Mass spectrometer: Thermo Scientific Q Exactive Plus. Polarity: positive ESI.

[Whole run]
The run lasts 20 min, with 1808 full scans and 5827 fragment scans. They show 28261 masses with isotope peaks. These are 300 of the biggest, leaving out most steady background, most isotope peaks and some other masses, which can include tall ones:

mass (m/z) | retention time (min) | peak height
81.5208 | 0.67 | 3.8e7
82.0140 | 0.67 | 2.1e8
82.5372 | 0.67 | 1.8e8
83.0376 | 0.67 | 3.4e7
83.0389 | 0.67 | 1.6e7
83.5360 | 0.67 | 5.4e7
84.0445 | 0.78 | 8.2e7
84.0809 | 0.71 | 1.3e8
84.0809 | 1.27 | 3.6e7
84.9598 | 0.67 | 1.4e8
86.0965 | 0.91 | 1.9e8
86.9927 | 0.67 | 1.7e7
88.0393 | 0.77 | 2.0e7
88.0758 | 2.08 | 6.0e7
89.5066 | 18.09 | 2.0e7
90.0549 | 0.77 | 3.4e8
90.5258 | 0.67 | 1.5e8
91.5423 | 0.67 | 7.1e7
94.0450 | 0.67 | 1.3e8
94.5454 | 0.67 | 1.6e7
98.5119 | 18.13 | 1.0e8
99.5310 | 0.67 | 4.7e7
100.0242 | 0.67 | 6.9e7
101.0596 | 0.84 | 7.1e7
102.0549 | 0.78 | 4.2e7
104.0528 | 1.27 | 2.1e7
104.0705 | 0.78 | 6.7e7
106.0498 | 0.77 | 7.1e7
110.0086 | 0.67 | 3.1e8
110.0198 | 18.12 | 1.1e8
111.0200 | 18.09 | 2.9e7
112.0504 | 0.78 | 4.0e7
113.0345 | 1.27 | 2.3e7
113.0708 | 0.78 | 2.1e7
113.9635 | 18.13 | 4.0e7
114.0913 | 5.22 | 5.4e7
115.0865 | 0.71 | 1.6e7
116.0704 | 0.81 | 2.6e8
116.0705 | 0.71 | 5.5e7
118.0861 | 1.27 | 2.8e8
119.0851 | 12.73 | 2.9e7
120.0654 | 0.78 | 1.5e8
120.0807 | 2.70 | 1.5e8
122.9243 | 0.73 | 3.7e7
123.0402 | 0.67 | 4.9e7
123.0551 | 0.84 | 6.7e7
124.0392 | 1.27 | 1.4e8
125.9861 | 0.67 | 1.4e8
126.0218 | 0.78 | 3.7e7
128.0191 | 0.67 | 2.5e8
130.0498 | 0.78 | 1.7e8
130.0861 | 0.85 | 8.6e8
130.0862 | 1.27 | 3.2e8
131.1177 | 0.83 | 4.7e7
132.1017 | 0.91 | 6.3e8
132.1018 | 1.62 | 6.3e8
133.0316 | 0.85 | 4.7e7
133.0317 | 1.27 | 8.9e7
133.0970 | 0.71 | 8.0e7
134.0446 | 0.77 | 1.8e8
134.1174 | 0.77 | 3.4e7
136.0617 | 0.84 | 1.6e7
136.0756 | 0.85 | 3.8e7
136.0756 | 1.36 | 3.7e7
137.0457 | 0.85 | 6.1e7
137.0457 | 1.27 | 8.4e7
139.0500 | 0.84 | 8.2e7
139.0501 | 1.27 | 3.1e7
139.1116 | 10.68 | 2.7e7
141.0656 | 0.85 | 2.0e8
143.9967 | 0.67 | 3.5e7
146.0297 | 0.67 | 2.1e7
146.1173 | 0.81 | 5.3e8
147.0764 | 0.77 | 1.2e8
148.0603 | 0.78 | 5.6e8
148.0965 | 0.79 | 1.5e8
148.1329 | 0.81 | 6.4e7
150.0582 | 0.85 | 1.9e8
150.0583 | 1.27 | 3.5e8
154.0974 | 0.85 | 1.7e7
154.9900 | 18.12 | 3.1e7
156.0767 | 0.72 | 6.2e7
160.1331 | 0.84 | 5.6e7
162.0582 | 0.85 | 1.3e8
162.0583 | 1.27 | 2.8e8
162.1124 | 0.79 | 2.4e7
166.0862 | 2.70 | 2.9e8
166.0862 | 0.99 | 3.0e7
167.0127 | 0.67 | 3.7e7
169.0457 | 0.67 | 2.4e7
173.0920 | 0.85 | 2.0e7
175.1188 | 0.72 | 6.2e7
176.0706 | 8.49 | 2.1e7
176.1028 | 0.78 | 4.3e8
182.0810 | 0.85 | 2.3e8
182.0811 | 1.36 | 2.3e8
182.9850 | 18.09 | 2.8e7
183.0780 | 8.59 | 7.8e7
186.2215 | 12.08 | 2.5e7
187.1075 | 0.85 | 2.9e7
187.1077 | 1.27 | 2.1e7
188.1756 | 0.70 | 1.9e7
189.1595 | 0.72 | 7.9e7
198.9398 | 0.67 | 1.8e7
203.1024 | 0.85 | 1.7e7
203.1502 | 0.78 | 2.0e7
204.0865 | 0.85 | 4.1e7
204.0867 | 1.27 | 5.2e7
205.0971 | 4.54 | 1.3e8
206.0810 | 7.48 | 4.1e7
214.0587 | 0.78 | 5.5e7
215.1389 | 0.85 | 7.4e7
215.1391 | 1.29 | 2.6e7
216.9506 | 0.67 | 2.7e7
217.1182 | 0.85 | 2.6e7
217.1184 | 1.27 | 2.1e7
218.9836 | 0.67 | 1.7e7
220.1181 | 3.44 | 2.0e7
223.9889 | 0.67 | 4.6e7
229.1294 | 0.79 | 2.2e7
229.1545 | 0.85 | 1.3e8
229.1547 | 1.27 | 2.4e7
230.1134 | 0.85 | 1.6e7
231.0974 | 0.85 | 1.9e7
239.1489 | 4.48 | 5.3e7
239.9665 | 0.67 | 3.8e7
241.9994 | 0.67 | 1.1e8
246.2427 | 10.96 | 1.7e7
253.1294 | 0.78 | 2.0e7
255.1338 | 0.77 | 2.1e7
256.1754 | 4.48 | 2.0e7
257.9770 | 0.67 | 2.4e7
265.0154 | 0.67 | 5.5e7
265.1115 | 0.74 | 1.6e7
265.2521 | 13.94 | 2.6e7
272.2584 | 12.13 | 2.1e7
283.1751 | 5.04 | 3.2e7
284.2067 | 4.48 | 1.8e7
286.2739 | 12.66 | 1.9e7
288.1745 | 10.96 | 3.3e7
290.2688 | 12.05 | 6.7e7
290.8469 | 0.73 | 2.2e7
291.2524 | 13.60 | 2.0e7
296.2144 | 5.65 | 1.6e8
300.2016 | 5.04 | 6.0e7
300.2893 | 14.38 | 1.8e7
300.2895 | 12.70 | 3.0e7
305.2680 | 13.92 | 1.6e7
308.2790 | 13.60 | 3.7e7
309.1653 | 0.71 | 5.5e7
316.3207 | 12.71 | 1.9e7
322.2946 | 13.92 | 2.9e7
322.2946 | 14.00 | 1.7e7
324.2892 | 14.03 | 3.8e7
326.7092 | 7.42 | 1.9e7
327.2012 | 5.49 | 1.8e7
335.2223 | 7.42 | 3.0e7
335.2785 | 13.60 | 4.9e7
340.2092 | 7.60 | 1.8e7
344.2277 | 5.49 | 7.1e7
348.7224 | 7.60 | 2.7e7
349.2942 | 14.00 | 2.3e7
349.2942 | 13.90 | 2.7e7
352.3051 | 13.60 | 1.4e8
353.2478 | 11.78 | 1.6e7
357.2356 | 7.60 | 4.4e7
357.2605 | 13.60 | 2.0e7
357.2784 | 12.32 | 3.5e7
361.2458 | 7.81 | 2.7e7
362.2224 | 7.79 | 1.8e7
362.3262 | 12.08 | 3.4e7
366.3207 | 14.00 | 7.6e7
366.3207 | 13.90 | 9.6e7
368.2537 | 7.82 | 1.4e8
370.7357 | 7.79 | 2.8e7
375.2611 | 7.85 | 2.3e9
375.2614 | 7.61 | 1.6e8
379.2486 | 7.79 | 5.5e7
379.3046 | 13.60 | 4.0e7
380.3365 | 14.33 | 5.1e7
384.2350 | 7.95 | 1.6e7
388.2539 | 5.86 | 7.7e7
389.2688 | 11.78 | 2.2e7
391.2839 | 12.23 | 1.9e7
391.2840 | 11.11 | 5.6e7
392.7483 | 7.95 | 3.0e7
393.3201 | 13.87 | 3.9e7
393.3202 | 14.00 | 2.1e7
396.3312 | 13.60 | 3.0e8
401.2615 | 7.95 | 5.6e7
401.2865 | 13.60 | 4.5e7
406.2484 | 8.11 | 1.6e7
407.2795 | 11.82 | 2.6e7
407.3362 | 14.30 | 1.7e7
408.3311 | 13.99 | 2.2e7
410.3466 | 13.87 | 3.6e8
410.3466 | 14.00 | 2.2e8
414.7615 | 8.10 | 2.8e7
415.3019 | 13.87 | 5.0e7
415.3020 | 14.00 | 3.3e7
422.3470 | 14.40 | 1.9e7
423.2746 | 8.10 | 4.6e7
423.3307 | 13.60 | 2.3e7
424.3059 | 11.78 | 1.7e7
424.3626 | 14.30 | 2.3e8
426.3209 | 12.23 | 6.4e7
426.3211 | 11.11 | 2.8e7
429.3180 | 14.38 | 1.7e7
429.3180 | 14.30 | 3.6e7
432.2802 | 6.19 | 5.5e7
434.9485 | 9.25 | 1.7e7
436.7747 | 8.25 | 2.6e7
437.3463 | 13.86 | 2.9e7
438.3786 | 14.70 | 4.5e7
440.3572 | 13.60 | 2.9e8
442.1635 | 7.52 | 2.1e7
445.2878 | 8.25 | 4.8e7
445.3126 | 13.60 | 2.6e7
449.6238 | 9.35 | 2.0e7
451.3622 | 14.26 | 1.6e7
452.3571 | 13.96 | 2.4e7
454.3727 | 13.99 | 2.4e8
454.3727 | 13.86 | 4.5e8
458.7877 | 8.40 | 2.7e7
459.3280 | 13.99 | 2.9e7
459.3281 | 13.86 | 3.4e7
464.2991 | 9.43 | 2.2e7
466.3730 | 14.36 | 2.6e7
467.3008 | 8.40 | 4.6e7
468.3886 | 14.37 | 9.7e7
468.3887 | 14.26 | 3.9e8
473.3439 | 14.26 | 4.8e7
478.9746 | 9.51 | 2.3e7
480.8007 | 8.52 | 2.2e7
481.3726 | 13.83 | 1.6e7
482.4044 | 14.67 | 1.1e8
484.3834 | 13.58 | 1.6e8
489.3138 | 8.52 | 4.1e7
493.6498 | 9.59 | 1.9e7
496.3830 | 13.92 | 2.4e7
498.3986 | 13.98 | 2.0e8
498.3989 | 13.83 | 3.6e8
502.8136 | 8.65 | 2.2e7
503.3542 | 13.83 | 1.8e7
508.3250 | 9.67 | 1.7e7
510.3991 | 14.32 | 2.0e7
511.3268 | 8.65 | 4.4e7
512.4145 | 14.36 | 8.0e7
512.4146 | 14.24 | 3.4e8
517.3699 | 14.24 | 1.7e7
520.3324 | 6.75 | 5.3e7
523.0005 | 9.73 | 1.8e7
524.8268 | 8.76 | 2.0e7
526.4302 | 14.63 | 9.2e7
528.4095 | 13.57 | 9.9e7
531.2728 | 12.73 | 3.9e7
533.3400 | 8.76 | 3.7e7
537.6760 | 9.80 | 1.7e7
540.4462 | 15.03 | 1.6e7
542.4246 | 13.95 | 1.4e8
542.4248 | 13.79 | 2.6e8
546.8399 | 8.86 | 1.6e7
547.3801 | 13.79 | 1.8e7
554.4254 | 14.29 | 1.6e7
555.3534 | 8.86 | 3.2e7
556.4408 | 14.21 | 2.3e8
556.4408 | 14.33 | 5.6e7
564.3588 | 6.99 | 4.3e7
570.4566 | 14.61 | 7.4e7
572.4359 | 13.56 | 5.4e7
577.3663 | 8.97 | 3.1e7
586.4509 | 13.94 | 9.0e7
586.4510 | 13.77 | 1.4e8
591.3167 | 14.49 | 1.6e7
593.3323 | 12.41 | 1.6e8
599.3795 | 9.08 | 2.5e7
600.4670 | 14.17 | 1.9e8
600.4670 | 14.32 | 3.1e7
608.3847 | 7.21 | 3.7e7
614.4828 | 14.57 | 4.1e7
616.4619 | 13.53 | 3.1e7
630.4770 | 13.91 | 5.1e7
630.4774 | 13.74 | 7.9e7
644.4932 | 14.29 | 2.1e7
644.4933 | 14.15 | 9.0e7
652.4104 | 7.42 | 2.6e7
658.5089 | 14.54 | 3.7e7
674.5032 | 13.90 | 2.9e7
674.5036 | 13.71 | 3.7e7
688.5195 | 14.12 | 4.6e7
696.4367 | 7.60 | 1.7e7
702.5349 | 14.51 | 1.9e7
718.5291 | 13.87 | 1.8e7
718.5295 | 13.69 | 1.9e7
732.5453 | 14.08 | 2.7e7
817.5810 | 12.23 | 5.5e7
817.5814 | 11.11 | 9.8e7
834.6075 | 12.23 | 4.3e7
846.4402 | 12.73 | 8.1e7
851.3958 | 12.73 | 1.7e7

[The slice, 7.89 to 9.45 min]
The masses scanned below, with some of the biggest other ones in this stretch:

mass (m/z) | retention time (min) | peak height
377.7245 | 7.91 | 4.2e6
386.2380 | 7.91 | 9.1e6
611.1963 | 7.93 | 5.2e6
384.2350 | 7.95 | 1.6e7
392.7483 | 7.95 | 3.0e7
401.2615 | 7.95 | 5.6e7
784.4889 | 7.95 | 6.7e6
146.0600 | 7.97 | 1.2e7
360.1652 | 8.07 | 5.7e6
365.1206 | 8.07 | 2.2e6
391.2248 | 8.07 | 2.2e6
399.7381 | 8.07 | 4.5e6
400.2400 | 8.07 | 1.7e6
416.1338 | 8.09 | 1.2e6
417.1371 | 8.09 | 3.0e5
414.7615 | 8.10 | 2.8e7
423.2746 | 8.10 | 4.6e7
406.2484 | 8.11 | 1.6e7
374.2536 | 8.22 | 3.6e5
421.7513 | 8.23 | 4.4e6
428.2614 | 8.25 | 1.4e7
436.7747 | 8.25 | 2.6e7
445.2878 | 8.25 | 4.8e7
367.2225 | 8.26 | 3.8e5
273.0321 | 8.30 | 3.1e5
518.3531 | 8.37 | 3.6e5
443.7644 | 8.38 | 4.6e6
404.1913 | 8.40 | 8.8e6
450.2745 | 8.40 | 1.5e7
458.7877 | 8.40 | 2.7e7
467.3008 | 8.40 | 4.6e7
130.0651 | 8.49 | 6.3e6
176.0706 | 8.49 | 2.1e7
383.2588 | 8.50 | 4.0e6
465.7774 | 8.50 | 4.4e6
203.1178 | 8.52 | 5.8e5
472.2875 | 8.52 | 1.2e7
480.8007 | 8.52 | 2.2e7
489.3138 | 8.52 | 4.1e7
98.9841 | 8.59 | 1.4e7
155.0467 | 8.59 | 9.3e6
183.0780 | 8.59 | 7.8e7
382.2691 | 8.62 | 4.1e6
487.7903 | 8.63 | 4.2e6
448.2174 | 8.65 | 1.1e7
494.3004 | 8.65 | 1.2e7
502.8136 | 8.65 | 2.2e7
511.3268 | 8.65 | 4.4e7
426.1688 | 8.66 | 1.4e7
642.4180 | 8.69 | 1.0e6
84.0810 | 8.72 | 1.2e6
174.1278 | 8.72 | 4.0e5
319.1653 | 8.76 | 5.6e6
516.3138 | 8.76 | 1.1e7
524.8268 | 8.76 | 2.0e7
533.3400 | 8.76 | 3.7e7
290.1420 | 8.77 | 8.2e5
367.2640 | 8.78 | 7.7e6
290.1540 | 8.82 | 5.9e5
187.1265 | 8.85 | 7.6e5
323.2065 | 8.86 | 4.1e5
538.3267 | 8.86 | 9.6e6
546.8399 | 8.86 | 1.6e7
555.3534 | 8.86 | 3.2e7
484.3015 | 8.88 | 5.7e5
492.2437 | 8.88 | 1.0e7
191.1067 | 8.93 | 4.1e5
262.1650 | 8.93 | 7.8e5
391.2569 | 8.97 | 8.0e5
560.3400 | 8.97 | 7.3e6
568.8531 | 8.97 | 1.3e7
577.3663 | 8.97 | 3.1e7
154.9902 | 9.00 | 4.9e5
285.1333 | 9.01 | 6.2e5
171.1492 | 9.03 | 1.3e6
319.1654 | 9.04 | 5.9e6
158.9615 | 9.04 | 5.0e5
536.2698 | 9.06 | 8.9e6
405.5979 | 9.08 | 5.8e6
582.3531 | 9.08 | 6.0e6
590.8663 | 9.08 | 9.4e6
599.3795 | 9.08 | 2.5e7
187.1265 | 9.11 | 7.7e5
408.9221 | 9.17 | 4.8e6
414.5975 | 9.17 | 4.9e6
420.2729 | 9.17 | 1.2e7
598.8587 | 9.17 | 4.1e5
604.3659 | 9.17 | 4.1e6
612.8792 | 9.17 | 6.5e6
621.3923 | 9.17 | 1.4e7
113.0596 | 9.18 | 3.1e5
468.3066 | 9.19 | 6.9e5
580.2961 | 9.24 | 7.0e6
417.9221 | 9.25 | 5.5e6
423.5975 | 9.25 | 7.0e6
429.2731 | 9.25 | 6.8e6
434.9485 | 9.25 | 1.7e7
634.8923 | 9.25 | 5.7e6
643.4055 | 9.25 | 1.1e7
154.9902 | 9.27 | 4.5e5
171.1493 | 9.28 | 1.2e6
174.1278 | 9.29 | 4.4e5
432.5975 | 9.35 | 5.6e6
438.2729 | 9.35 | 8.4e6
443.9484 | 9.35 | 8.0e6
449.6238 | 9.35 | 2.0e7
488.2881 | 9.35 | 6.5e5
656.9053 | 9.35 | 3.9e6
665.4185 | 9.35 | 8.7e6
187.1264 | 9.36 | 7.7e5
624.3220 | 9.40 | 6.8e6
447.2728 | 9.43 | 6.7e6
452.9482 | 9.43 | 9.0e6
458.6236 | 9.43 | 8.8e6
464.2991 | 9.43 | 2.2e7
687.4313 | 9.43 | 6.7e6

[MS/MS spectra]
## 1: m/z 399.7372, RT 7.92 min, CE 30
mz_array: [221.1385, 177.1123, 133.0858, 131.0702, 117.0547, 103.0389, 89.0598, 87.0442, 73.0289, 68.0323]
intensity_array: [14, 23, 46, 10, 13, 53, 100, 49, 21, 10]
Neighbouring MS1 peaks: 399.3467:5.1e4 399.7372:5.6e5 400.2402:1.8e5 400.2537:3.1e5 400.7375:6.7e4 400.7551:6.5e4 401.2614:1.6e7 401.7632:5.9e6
Fragments with one fitting formula: 117.0547 C5H9O3+, 103.0389 C4H7O3+, 89.0598 C4H9O2+, 87.0442 C4H7O2+, 73.0289 C3H5O2+. Often a marker: 89.0598 (polyethylene glycol unit); isomers are possible. No confident formula. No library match. The spectrum may be mixed.

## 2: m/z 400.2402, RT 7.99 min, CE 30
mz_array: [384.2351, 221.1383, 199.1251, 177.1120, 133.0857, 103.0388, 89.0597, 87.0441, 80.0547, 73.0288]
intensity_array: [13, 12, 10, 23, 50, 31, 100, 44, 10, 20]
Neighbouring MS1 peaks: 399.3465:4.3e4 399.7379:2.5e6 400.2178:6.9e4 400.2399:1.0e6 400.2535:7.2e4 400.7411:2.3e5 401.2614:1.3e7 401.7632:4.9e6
Fragments with one fitting formula: 103.0388 C4H7O3+, 89.0597 C4H9O2+, 87.0441 C4H7O2+, 73.0288 C3H5O2+. Often a marker: 89.0597 (polyethylene glycol unit); isomers are possible. No confident formula. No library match. The spectrum may be mixed.

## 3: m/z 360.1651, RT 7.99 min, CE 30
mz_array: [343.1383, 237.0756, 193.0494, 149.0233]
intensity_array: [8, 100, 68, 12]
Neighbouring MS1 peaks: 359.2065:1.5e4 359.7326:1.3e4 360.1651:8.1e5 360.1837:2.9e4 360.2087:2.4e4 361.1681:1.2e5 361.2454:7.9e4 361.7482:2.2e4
Likely formula C16H22O8 ([M+NH4]+, ion C16H26NO8+). Some main peaks are unassigned, so the spectrum may be mixed.

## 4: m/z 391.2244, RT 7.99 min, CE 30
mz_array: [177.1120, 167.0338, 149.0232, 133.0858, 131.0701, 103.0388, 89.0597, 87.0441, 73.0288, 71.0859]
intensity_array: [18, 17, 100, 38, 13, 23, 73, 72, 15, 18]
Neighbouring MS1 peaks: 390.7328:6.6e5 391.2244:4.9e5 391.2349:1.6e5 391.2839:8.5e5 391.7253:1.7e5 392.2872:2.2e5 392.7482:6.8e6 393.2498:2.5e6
Fragments with one fitting formula: 103.0388 C4H7O3+, 89.0597 C4H9O2+, 87.0441 C4H7O2+, 73.0288 C3H5O2+, 71.0859 C5H11+. Often a marker: 89.0597 (polyethylene glycol unit); isomers are possible. Formula candidates: C19H36O6P+ 0.60; C20H36ClO5+ 0.20. If right, neutral C19H35O6P, [M+H]+. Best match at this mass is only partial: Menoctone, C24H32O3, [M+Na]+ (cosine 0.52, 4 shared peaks). The spectrum may be mixed.

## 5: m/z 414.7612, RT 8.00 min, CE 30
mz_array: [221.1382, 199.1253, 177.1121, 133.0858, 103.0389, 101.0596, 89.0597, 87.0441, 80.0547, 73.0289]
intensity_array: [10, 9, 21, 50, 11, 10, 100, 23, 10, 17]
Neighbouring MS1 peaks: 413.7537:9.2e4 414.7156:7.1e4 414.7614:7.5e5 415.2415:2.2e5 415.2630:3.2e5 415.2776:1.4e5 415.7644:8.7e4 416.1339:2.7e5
Fragments with one fitting formula: 103.0389 C4H7O3+, 101.0596 C5H9O2+, 89.0597 C4H9O2+, 87.0441 C4H7O2+, 73.0289 C3H5O2+. Often a marker: 89.0597 (polyethylene glycol unit); isomers are possible. No confident formula. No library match. The spectrum may be mixed.

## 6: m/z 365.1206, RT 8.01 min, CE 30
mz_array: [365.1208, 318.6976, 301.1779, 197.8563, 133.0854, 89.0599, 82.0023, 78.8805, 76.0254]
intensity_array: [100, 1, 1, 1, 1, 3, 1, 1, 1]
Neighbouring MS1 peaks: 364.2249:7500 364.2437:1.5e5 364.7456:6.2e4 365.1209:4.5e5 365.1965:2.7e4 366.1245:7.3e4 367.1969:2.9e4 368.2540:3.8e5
Comes out with scan 3, and the two masses fit one molecule, C16H22O8, as [M+NH4]+ there and [M+Na]+ here. So this ion is probably C16H22NaO8+.

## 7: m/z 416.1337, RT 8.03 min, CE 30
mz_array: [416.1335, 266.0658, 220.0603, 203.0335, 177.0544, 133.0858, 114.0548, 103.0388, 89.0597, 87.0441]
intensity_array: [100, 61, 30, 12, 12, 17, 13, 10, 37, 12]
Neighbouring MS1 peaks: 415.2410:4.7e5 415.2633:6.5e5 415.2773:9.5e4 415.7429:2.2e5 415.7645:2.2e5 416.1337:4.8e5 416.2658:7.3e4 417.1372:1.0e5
Tentative composition C21H22NO8+. This ion alone may not settle the call. The spectrum may be mixed.

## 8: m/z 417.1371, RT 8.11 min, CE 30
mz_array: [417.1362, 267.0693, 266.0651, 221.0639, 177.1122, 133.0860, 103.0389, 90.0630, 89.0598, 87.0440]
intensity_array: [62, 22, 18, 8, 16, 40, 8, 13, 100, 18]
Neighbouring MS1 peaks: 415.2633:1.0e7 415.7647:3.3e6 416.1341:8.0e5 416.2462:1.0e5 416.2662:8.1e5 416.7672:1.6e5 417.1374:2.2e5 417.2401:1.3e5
Fragments with one fitting formula: 103.0389 C4H7O3+, 89.0598 C4H9O2+, 87.0440 C4H7O2+. Often a marker: 89.0598 (polyethylene glycol unit); isomers are possible. No confident formula. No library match. The spectrum may be mixed.

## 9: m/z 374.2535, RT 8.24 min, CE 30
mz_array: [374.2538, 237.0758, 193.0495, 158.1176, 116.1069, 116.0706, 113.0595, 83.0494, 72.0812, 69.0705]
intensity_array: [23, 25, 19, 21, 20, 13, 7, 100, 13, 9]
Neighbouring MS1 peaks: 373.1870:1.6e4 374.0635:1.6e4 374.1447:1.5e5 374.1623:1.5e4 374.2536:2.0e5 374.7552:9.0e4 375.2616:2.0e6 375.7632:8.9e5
The ion is C19H36NO6+.

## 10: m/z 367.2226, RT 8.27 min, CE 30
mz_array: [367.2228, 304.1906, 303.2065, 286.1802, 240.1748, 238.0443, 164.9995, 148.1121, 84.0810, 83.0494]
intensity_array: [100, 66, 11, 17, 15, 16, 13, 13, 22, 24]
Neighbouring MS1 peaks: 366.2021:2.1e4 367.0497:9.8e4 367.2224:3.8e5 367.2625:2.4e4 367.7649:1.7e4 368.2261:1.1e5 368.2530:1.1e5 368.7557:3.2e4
Tentative composition C19H31N2O5+.

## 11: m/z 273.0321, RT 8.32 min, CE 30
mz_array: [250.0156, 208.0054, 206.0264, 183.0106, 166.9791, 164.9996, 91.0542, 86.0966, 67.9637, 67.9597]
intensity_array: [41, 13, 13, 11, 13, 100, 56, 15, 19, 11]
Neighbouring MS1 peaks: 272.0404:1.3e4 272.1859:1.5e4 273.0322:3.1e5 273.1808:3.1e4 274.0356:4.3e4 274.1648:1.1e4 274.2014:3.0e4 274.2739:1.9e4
Fragments with one fitting formula: 91.0542 C7H7+. Often a marker: 91.0542 (benzyl or tropylium); isomers are possible. No confident formula. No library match.

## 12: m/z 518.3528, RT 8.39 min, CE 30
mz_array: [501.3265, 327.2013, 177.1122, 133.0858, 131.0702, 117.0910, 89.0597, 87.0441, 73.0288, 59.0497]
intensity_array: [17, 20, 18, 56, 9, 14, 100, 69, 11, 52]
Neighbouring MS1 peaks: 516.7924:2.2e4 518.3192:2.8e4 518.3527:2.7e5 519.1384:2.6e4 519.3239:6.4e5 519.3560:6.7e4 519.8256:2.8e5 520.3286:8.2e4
Likely formula C23H48O11 ([M+NH4]+, ion C23H52NO11+). Likely class: Organooxygen compounds.
Ranked candidates for C23H48O11 [M+NH4]+: CC(CO)OCC(C)OCC(C)OCCOCCOCCOCCOCCOCCOCCO (in silico), p=16%; something else, p=84%

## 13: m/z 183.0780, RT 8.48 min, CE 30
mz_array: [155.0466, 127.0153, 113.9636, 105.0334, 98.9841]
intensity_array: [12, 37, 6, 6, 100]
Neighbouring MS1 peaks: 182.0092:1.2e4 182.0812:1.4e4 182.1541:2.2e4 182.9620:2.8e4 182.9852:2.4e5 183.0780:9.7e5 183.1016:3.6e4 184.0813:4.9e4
C6H15O4P, seen as [M+H]+; assigned to Triethyl phosphate, CCOP(=O)(OCC)OCC. Likely class: Organic phosphoric acids and derivatives.
Ranked candidates for C6H15O4P [M+H]+: Triethyl phosphate, CCOP(=O)(OCC)OCC, p=97%; something else, p=3%

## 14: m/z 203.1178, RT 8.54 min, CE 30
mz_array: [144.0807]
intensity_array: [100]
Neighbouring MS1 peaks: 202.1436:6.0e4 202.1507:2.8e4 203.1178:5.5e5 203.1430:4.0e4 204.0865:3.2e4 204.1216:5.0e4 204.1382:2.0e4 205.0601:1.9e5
Likely formula C12H14N2O ([M+H]+, ion C12H15N2O+). Likely class: Indoles and derivatives.
Ranked candidates for C12H14N2O [M+H]+: N-Acetyltryptamine, CC(=O)NCCc1c[nH]c2ccccc12, p=19%; something else, p=81%

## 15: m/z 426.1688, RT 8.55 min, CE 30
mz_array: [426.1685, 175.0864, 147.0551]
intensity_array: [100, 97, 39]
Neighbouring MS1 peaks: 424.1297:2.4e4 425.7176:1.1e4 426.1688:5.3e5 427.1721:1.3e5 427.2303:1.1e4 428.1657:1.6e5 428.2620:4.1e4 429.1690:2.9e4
Putatively Domperidone (C22H24ClN5O2, [M+H]+): O=c1[nH]c2ccccc2n1CCCN1CCC(n2c(=O)[nH]c3cc(Cl)ccc32)CC1. Belongs to Benzimidazoles.

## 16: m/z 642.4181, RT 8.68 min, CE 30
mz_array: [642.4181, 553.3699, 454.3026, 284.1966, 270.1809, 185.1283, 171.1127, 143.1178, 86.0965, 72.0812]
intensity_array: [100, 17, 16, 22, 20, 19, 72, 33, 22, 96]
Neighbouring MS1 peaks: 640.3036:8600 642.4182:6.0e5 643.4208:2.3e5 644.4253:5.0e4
Likely formula C30H55N7O8 ([M+H]+, ion C30H56N7O8+). Likely class: Carboxylic acids and derivatives.

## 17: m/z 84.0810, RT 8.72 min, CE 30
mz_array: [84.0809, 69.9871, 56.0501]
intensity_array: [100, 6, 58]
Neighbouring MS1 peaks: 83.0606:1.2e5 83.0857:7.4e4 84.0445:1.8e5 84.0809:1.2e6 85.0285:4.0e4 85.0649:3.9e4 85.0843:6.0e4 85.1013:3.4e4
Mass differences fit C2H4 to 56.0501. The ion is C5H10N+. This scan alone may not settle the call.
Ranked candidates for C5H11NO [M+H-H2O]+: Prolinol, OCC1CCCN1, p=16%; something else, p=84%

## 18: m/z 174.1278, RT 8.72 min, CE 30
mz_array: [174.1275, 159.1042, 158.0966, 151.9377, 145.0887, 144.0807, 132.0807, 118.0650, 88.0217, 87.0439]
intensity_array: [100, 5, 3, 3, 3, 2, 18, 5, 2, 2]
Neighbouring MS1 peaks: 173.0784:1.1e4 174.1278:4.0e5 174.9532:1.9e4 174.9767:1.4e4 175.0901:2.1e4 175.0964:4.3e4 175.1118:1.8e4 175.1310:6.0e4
Mass differences fit C3H6 to 132.0807, C4H8 to 118.0650. Tentatively 2,2,4-Trimethyl-1,2-dihydroquinoline, CC1=CC(C)(C)Nc2ccccc21 (C12H15N, [M+H]+). Likely class: Quinolines and derivatives.
Ranked candidates for C12H15N [M+H]+: 2,2,4-Trimethyl-1,2-dihydroquinoline, CC1=CC(C)(C)Nc2ccccc21, p=65%; something else, p=35%

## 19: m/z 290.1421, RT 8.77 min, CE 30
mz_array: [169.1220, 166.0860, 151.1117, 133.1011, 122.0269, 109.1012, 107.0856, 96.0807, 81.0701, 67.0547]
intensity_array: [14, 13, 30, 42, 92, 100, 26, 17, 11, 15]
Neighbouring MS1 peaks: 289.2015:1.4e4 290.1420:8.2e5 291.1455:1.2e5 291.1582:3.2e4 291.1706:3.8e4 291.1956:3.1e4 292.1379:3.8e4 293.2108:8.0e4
Likely formula C13H23NO4S ([M+H]+, ion C13H24NO4S+). Likely class: Carboxylic acids and derivatives.

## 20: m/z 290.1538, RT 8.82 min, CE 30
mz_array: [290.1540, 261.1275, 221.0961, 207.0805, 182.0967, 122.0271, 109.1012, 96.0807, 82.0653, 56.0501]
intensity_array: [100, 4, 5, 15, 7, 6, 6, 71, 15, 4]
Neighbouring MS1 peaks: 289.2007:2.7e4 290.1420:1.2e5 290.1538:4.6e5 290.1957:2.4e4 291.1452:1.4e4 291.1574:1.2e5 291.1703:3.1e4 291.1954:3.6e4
Tentative composition C20H20NO+.

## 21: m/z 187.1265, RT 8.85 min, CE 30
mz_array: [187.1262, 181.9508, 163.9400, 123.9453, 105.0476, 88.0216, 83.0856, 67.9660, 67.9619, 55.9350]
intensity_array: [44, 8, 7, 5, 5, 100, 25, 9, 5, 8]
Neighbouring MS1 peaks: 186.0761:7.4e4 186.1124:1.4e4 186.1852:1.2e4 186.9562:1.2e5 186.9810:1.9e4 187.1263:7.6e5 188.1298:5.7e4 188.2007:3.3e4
[M+H]+ of C9H18N2S; a weak lead is 3-cyclohexyl-1,1-dimethylthiourea, CN(C)C(=S)NC1CCCCC1 or something close to it.
Ranked candidates for C9H18N2S [M+H]+: 3-cyclohexyl-1,1-dimethylthiourea, CN(C)C(=S)NC1CCCCC1, p=47%; something else, p=53%

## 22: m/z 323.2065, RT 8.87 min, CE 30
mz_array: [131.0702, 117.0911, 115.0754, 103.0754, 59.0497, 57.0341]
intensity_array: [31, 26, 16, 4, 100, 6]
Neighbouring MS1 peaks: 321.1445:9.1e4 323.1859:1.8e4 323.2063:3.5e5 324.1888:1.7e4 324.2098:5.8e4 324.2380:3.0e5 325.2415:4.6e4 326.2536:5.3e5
Likely formula C15H30O7 ([M+H]+, ion C15H31O7+). Likely class: Organooxygen compounds.
Ranked candidates for C15H30O7 [M+H]+: CC(O)COC(C)COC(C)COC(C)COC(C)C(=O)O (in silico), p=16%; CC(O)COC(C)COC(C)COC(C)COCCC(=O)O, p=3%; something else, p=81%

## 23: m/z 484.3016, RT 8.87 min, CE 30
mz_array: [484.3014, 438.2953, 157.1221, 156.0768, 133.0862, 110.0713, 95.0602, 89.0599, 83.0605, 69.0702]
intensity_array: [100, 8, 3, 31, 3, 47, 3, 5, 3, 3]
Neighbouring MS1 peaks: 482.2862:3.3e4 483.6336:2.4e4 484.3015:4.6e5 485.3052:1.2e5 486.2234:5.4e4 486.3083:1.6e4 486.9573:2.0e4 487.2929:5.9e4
Level 3: related to the [M+H]+ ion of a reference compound, CCCCCCCCCCCC(=O)NC(Cc1c[nH]cn1)C(=O)O, with +C6H10O4 (+146.0579 Da). That gives C24H41N3O7 ([M+H]+). The scaffold is a hypothesis.

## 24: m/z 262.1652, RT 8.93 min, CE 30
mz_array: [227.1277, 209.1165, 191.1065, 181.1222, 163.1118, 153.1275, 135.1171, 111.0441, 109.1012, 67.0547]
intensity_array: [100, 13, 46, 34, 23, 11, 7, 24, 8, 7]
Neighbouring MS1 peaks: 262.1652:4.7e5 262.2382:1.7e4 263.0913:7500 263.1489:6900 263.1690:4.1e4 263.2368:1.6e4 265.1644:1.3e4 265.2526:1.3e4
Likely formula C12H20O5 ([M+NH4]+, ion C12H24NO5+).

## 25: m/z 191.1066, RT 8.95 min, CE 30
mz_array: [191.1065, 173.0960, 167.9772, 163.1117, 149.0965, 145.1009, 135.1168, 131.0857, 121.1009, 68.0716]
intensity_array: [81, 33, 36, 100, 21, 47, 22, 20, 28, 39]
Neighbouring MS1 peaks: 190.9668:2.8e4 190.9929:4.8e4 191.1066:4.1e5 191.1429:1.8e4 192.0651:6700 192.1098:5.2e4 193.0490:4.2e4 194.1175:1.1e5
Comes out with scan 24, whose fragments include this mass, so it may be a piece formed before the scan. Going by this scan only: The ion is C12H15O2+.

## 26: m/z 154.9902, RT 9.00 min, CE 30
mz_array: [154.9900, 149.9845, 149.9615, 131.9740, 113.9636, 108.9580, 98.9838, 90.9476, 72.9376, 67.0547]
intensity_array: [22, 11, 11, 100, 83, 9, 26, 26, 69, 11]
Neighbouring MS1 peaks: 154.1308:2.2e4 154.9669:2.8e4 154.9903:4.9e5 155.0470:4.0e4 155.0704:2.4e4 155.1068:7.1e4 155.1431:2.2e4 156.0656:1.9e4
Likely inorganic or metal-containing ion.

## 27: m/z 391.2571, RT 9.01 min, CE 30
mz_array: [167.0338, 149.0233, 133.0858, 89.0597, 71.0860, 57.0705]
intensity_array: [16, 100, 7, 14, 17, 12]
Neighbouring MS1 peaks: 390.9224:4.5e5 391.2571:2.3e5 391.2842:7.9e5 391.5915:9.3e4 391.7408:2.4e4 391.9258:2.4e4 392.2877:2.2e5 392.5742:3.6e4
Fragments with one fitting formula: 89.0597 C4H9O2+, 71.0860 C5H11+, 57.0705 C4H9+. No confident formula. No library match. The spectrum may be mixed.

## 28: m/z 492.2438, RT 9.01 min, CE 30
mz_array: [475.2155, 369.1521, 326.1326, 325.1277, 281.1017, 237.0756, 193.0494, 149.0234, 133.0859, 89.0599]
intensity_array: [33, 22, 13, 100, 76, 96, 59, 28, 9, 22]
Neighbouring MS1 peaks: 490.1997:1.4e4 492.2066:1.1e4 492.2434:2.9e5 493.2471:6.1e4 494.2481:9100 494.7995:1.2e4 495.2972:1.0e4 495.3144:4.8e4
Tentative composition C22H38NO11+. This ion alone may not settle the call.

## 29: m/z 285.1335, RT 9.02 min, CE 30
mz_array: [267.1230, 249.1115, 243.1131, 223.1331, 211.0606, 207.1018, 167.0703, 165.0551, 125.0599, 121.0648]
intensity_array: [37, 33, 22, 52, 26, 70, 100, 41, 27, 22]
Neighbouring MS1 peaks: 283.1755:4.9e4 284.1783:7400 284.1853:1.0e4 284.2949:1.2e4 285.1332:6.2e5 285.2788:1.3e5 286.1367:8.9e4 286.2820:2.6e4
Likely formula C14H20O6 ([M+H]+, ion C14H21O6+).
Ranked candidates for C14H20O6 [M+H]+: Cc1c(CCCC(C)O)oc(CCC(=O)O)c1C(=O)O, p=11%; Rhytismatone A, CCCCCCCC(O)=C1C(=O)CC(C(=O)O)OC1=O, p=3%; CCCCC(O)c1oc(CCC(=O)O)c(C(=O)O)c1C (in silico), p=3%; something else, p=83%

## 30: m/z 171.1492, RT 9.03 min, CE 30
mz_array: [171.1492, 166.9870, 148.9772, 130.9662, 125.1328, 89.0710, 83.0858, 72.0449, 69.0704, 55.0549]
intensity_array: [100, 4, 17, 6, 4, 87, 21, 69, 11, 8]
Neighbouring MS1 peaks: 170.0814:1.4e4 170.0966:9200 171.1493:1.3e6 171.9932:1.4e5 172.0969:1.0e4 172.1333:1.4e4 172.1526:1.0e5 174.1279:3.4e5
Likely formula C9H18N2O ([M+H]+, ion C9H19N2O+).
Ranked candidates for C9H18N2O [M+H]+: 3-Cyclohexyl-1,1-dimethylurea, CN(C)C(=O)NC1CCCCC1, p=27%; something else, p=73%

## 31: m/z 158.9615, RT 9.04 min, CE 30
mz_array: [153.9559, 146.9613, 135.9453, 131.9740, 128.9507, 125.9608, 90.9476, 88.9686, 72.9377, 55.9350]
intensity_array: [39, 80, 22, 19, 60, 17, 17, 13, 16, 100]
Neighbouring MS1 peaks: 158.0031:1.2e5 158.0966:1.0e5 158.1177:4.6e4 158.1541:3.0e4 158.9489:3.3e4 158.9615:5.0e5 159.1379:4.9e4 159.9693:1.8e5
Likely salt cluster ion.

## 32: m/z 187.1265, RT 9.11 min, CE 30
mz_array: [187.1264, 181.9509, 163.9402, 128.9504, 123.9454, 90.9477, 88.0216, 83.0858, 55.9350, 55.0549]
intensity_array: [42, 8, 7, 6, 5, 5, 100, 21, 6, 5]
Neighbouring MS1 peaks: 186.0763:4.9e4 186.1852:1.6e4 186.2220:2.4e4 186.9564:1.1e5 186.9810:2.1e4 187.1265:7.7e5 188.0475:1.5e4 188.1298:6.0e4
[M+H]+ of C9H18N2S; a weak lead is 3-cyclohexyl-1,1-dimethylthiourea, CN(C)C(=S)NC1CCCCC1 or something close to it.
Ranked candidates for C9H18N2S [M+H]+: 3-cyclohexyl-1,1-dimethylthiourea, CN(C)C(=S)NC1CCCCC1, p=47%; something else, p=53%

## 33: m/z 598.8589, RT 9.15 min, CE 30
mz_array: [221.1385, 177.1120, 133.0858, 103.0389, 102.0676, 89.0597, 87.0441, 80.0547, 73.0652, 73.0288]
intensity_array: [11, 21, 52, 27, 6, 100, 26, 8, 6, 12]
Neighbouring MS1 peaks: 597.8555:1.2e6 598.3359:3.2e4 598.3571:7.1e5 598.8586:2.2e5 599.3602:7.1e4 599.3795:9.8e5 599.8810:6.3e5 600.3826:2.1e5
Fragments with one fitting formula: 103.0389 C4H7O3+, 89.0597 C4H9O2+, 87.0441 C4H7O2+, 73.0652 C4H9O+, 73.0288 C3H5O2+. Often a marker: 89.0597 (polyethylene glycol unit); isomers are possible. No confident formula. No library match. The spectrum may be mixed.

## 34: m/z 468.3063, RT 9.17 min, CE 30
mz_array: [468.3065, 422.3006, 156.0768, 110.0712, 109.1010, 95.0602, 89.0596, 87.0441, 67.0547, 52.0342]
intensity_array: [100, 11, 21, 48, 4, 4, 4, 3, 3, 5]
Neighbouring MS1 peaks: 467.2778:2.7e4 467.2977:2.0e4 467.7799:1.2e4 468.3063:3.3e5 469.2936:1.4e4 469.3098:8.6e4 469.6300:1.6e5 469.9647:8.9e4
Likely formula C24H41N3O6 ([M+H]+, ion C24H42N3O6+).

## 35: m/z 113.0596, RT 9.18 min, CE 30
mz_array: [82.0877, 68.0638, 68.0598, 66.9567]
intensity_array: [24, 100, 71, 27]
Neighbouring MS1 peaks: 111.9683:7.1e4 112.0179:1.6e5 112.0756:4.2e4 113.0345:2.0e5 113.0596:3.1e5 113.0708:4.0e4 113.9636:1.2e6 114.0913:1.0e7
Tentative composition C6H9O2+. Some main peaks are unassigned, so the spectrum may be mixed. The spectrum may be mixed.

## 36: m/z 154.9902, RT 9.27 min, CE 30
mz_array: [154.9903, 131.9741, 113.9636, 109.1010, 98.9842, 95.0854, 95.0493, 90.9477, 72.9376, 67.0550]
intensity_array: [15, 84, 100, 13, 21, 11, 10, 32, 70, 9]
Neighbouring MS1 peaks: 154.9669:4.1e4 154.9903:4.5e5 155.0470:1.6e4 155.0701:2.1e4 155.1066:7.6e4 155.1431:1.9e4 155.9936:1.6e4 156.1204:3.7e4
Likely inorganic or metal-containing ion.

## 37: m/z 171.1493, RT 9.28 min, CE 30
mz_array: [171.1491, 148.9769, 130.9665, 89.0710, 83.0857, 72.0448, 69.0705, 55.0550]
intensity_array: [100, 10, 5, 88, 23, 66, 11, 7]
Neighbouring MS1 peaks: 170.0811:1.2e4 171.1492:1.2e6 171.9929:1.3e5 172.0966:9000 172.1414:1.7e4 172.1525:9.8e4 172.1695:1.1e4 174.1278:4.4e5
Likely formula C9H18N2O ([M+H]+, ion C9H19N2O+).
Ranked candidates for C9H18N2O [M+H]+: 3-Cyclohexyl-1,1-dimethylurea, CN(C)C(=O)NC1CCCCC1, p=28%; something else, p=72%

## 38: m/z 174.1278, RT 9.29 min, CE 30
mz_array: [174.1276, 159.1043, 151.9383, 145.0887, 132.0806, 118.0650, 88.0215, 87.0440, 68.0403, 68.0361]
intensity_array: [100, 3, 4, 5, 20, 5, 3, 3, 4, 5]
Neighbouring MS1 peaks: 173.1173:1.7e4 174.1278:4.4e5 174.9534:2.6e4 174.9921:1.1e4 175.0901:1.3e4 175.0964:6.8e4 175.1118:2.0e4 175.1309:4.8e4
Mass differences fit C3H6 to 132.0806, C4H8 to 118.0650. Tentatively 2,2,4-Trimethyl-1,2-dihydroquinoline, CC1=CC(C)(C)Nc2ccccc21 (C12H15N, [M+H]+). Likely class: Quinolines and derivatives.
Ranked candidates for C12H15N [M+H]+: 2,2,4-Trimethyl-1,2-dihydroquinoline, CC1=CC(C)(C)Nc2ccccc21, p=62%; something else, p=38%

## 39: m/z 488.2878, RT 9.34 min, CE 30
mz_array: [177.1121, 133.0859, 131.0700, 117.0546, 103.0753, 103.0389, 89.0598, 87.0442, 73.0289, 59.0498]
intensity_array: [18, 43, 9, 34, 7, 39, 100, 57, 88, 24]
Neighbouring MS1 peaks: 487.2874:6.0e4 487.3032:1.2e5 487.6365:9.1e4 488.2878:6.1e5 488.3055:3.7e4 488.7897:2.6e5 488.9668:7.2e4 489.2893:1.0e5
Fragments with one fitting formula: 117.0546 C5H9O3+, 103.0389 C4H7O3+, 89.0598 C4H9O2+, 87.0442 C4H7O2+, 73.0289 C3H5O2+. Often a marker: 89.0598 (polyethylene glycol unit); isomers are possible. No confident formula. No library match.

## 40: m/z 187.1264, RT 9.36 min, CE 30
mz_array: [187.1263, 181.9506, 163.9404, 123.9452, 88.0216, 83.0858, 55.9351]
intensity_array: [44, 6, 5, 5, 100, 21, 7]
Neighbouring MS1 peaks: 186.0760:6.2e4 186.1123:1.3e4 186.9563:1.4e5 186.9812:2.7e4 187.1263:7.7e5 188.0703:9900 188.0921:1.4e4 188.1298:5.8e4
[M+H]+ of C9H18N2S; a weak lead is 3-cyclohexyl-1,1-dimethylthiourea, CN(C)C(=S)NC1CCCCC1 or something close to it.
Ranked candidates for C9H18N2S [M+H]+: 3-cyclohexyl-1,1-dimethylthiourea, CN(C)C(=S)NC1CCCCC1, p=47%; something else, p=53%

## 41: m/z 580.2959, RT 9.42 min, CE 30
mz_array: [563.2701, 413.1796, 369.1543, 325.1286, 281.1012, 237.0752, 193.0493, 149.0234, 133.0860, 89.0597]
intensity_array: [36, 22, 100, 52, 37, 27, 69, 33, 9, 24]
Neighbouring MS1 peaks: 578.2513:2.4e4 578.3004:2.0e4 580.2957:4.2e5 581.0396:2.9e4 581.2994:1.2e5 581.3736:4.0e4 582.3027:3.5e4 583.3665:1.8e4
Mass differences fit NH3 to 563.2701. Likely formula C26H42O13 ([M+NH4]+, ion C26H46NO13+). Likely class: Benzene and substituted derivatives.
Ranked candidates for C26H42O13 [M+NH4]+: O=C(OCCOCCOCCOCCO)c1ccc(C(=O)OCCOCCOCCOCCOCCO)cc1 (in silico), p=15%; O=C(OCCOCCOCCOCCO)c1cccc(C(=O)OCCOCCOCCOCCOCCO)c1 (in silico), p=3%; something else, p=82%

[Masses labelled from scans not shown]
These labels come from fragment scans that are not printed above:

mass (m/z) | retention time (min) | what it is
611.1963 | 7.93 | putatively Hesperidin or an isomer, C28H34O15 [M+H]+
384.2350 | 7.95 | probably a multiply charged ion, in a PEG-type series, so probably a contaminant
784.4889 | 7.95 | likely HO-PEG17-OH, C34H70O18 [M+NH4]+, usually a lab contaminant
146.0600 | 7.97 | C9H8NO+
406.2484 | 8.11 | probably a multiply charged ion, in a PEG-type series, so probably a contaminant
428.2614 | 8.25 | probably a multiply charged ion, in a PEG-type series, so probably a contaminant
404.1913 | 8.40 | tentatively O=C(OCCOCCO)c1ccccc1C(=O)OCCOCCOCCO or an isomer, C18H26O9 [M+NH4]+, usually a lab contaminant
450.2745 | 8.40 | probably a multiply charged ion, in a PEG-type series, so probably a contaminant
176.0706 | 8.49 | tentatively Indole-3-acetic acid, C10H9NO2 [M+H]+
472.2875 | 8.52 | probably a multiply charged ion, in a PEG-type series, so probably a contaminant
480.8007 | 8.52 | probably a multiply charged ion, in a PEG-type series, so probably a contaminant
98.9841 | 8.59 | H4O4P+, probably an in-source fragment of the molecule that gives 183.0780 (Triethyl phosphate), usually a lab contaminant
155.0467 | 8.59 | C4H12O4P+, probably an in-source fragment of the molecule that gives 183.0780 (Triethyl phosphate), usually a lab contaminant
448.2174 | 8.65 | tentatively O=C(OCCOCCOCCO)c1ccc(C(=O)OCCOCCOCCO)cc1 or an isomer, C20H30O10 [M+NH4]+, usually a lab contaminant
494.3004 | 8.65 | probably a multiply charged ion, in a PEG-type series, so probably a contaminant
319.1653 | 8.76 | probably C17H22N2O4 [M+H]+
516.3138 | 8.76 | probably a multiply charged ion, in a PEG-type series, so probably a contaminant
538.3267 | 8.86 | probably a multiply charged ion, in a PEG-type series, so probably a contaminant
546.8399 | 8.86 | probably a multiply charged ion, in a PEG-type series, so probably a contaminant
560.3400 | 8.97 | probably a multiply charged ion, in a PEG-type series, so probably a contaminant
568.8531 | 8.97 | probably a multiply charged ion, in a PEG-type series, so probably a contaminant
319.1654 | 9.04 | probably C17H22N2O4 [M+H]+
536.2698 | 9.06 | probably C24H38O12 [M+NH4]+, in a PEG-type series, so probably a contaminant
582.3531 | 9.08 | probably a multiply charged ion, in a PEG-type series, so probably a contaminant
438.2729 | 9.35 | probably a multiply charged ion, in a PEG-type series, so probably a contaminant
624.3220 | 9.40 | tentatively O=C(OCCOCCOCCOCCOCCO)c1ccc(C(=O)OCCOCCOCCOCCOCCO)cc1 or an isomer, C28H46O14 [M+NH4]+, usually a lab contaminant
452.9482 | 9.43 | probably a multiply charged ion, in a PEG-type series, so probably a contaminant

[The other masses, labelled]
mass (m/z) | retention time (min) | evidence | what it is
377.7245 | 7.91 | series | probably a PEG-type polymer or detergent, one of a series 44.026 Da apart in neutral mass
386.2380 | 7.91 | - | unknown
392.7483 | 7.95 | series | probably a PEG-type polymer or detergent, one of a series 44.026 Da apart in neutral mass
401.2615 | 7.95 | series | probably a PEG-type polymer or detergent, one of a series 44.026 Da apart in neutral mass
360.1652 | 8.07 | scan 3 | probably C16H22O8 [M+NH4]+ (the spectrum may be mixed), in a PEG-type series, so probably a contaminant
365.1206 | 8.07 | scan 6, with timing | probably [M+Na]+ of the molecule that gives 360.1652 (C16H22O8), in a PEG-type series, so probably a contaminant
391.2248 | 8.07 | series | probably a PEG-type polymer or detergent, one of a series 44.026 Da apart in neutral mass
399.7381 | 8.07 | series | probably a PEG-type polymer or detergent, one of a series 44.026 Da apart in neutral mass
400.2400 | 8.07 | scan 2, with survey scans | probably an isotope peak of 399.7381
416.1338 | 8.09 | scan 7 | tentatively C21H22NO8+ (the spectrum may be mixed)
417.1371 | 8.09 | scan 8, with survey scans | probably an isotope peak of 416.1338
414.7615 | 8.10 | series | probably a PEG-type polymer or detergent, one of a series 44.026 Da apart in neutral mass
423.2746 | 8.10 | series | probably a PEG-type polymer or detergent, one of a series 44.026 Da apart in neutral mass
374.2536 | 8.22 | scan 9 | C19H36NO6+
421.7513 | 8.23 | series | probably a PEG-type polymer or detergent, one of a series 44.026 Da apart in neutral mass
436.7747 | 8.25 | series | probably a PEG-type polymer or detergent, one of a series 44.026 Da apart in neutral mass
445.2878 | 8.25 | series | probably a PEG-type polymer or detergent, one of a series 44.026 Da apart in neutral mass
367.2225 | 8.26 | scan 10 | tentatively C19H31N2O5+
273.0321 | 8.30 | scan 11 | unknown
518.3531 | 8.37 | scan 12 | probably C23H48O11 [M+NH4]+
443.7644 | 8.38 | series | probably a PEG-type polymer or detergent, one of a series 44.026 Da apart in neutral mass
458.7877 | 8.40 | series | probably a PEG-type polymer or detergent, one of a series 44.026 Da apart in neutral mass
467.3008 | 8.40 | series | probably a PEG-type polymer or detergent, one of a series 44.026 Da apart in neutral mass
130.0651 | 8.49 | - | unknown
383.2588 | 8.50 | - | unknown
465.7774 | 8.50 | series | probably a PEG-type polymer or detergent, one of a series 44.026 Da apart in neutral mass
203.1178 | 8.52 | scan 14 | probably C12H14N2O [M+H]+
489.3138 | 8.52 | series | probably a PEG-type polymer or detergent, one of a series 44.026 Da apart in neutral mass
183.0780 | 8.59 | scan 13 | Triethyl phosphate, C6H15O4P [M+H]+, usually a lab contaminant
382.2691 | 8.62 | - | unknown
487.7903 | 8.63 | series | probably a PEG-type polymer or detergent, one of a series 44.026 Da apart in neutral mass
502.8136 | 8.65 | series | probably a PEG-type polymer or detergent, one of a series 44.026 Da apart in neutral mass
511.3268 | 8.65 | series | probably a PEG-type polymer or detergent, one of a series 44.026 Da apart in neutral mass
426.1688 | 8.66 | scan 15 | putatively Domperidone, C22H24ClN5O2 [M+H]+
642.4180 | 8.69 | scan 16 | probably C30H55N7O8 [M+H]+
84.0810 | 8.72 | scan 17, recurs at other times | probably C5H10N+ (perhaps background, or a peak's tail)
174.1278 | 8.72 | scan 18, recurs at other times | tentatively 2,2,4-Trimethyl-1,2-dihydroquinoline, C12H15N [M+H]+, usually a lab contaminant (perhaps background, or a peak's tail)
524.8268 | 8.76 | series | probably a PEG-type polymer or detergent, one of a series 44.026 Da apart in neutral mass
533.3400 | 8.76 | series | probably a PEG-type polymer or detergent, one of a series 44.026 Da apart in neutral mass
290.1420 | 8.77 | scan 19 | probably C13H23NO4S [M+H]+
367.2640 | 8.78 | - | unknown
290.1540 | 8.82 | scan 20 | tentatively C20H20NO+
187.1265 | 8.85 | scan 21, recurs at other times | tentatively 3-cyclohexyl-1,1-dimethylthiourea or an isomer, C9H18N2S [M+H]+ (perhaps background, or a peak's tail)
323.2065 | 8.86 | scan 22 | probably C15H30O7 [M+H]+
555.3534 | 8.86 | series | probably a PEG-type polymer or detergent, one of a series 44.026 Da apart in neutral mass
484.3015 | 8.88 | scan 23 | probably C24H41N3O7 [M+H]+
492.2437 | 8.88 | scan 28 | tentatively C22H38NO11+, in a PEG-type series, so probably a contaminant
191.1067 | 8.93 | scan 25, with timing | C12H15O2+, probably an in-source fragment of the molecule that gives 262.1650 (C12H20O5)
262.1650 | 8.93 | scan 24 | probably C12H20O5 [M+NH4]+
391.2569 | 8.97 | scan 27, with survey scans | probably an isotope peak of 390.9224
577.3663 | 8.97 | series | probably a PEG-type polymer or detergent, one of a series 44.026 Da apart in neutral mass
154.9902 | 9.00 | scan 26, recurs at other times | probably an inorganic or metal-containing ion (perhaps background, or a peak's tail)
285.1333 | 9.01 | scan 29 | probably C14H20O6 [M+H]+
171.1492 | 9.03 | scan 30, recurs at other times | probably C9H18N2O [M+H]+ (perhaps background, or a peak's tail)
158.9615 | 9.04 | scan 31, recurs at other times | probably a salt cluster ion (perhaps background, or a peak's tail)
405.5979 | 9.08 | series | probably a PEG-type polymer or detergent, one of a series 44.026 Da apart in neutral mass
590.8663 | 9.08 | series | probably a PEG-type polymer or detergent, one of a series 44.026 Da apart in neutral mass
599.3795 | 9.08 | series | probably a PEG-type polymer or detergent, one of a series 44.026 Da apart in neutral mass
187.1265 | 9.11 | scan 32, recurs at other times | tentatively 3-cyclohexyl-1,1-dimethylthiourea or an isomer, C9H18N2S [M+H]+ (perhaps background, or a peak's tail)
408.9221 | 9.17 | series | probably a PEG-type polymer or detergent, one of a series 44.026 Da apart in neutral mass
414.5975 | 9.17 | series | probably a PEG-type polymer or detergent, one of a series 44.026 Da apart in neutral mass
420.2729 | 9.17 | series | probably a PEG-type polymer or detergent, one of a series 44.026 Da apart in neutral mass
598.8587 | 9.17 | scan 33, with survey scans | probably an isotope peak of 597.8559
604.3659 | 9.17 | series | probably a PEG-type polymer or detergent, one of a series 44.026 Da apart in neutral mass
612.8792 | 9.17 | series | probably a PEG-type polymer or detergent, one of a series 44.026 Da apart in neutral mass
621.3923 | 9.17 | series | probably a PEG-type polymer or detergent, one of a series 44.026 Da apart in neutral mass
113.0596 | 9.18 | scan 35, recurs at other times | tentatively C6H9O2+ (the spectrum may be mixed) (perhaps background, or a peak's tail)
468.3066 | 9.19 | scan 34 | probably C24H41N3O6 [M+H]+
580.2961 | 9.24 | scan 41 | probably C26H42O13 [M+NH4]+, in a PEG-type series, so probably a contaminant
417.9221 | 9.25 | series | probably a PEG-type polymer or detergent, one of a series 44.026 Da apart in neutral mass
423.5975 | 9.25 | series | probably a PEG-type polymer or detergent, one of a series 44.026 Da apart in neutral mass
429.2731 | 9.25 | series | probably a PEG-type polymer or detergent, one of a series 44.026 Da apart in neutral mass
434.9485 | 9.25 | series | probably a PEG-type polymer or detergent, one of a series 44.026 Da apart in neutral mass
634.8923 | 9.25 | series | probably a PEG-type polymer or detergent, one of a series 44.026 Da apart in neutral mass
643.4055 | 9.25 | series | probably a PEG-type polymer or detergent, one of a series 44.026 Da apart in neutral mass
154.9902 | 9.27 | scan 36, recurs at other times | probably an inorganic or metal-containing ion (perhaps background, or a peak's tail)
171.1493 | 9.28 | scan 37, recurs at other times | probably C9H18N2O [M+H]+ (perhaps background, or a peak's tail)
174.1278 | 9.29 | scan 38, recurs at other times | tentatively 2,2,4-Trimethyl-1,2-dihydroquinoline, C12H15N [M+H]+, usually a lab contaminant (perhaps background, or a peak's tail)
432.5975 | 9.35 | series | probably a PEG-type polymer or detergent, one of a series 44.026 Da apart in neutral mass
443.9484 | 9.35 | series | probably a PEG-type polymer or detergent, one of a series 44.026 Da apart in neutral mass
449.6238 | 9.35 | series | probably a PEG-type polymer or detergent, one of a series 44.026 Da apart in neutral mass
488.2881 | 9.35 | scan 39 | unknown
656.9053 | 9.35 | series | probably a PEG-type polymer or detergent, one of a series 44.026 Da apart in neutral mass
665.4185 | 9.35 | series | probably a PEG-type polymer or detergent, one of a series 44.026 Da apart in neutral mass
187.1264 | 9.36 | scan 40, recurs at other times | tentatively 3-cyclohexyl-1,1-dimethylthiourea or an isomer, C9H18N2S [M+H]+ (perhaps background, or a peak's tail)
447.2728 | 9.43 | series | probably a PEG-type polymer or detergent, one of a series 44.026 Da apart in neutral mass
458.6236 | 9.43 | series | probably a PEG-type polymer or detergent, one of a series 44.026 Da apart in neutral mass
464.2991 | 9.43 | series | probably a PEG-type polymer or detergent, one of a series 44.026 Da apart in neutral mass
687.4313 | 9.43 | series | probably a PEG-type polymer or detergent, one of a series 44.026 Da apart in neutral mass

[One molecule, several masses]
- At 8.07 min, 2 masses probably come from one molecule, C16H22O8, in a PEG-type series, so probably a contaminant: 360.1652 [M+NH4]+ and 365.1206 [M+Na]+.
- At 8.59 min, 3 masses probably come from one molecule, Triethyl phosphate (C6H15O4P), usually a lab contaminant: 183.0780 [M+H]+, 98.9841 fragment and 155.0467 fragment.
- At 8.93 min, 2 masses probably come from one molecule, C12H20O5: 262.1650 [M+NH4]+ and 191.1067 fragment.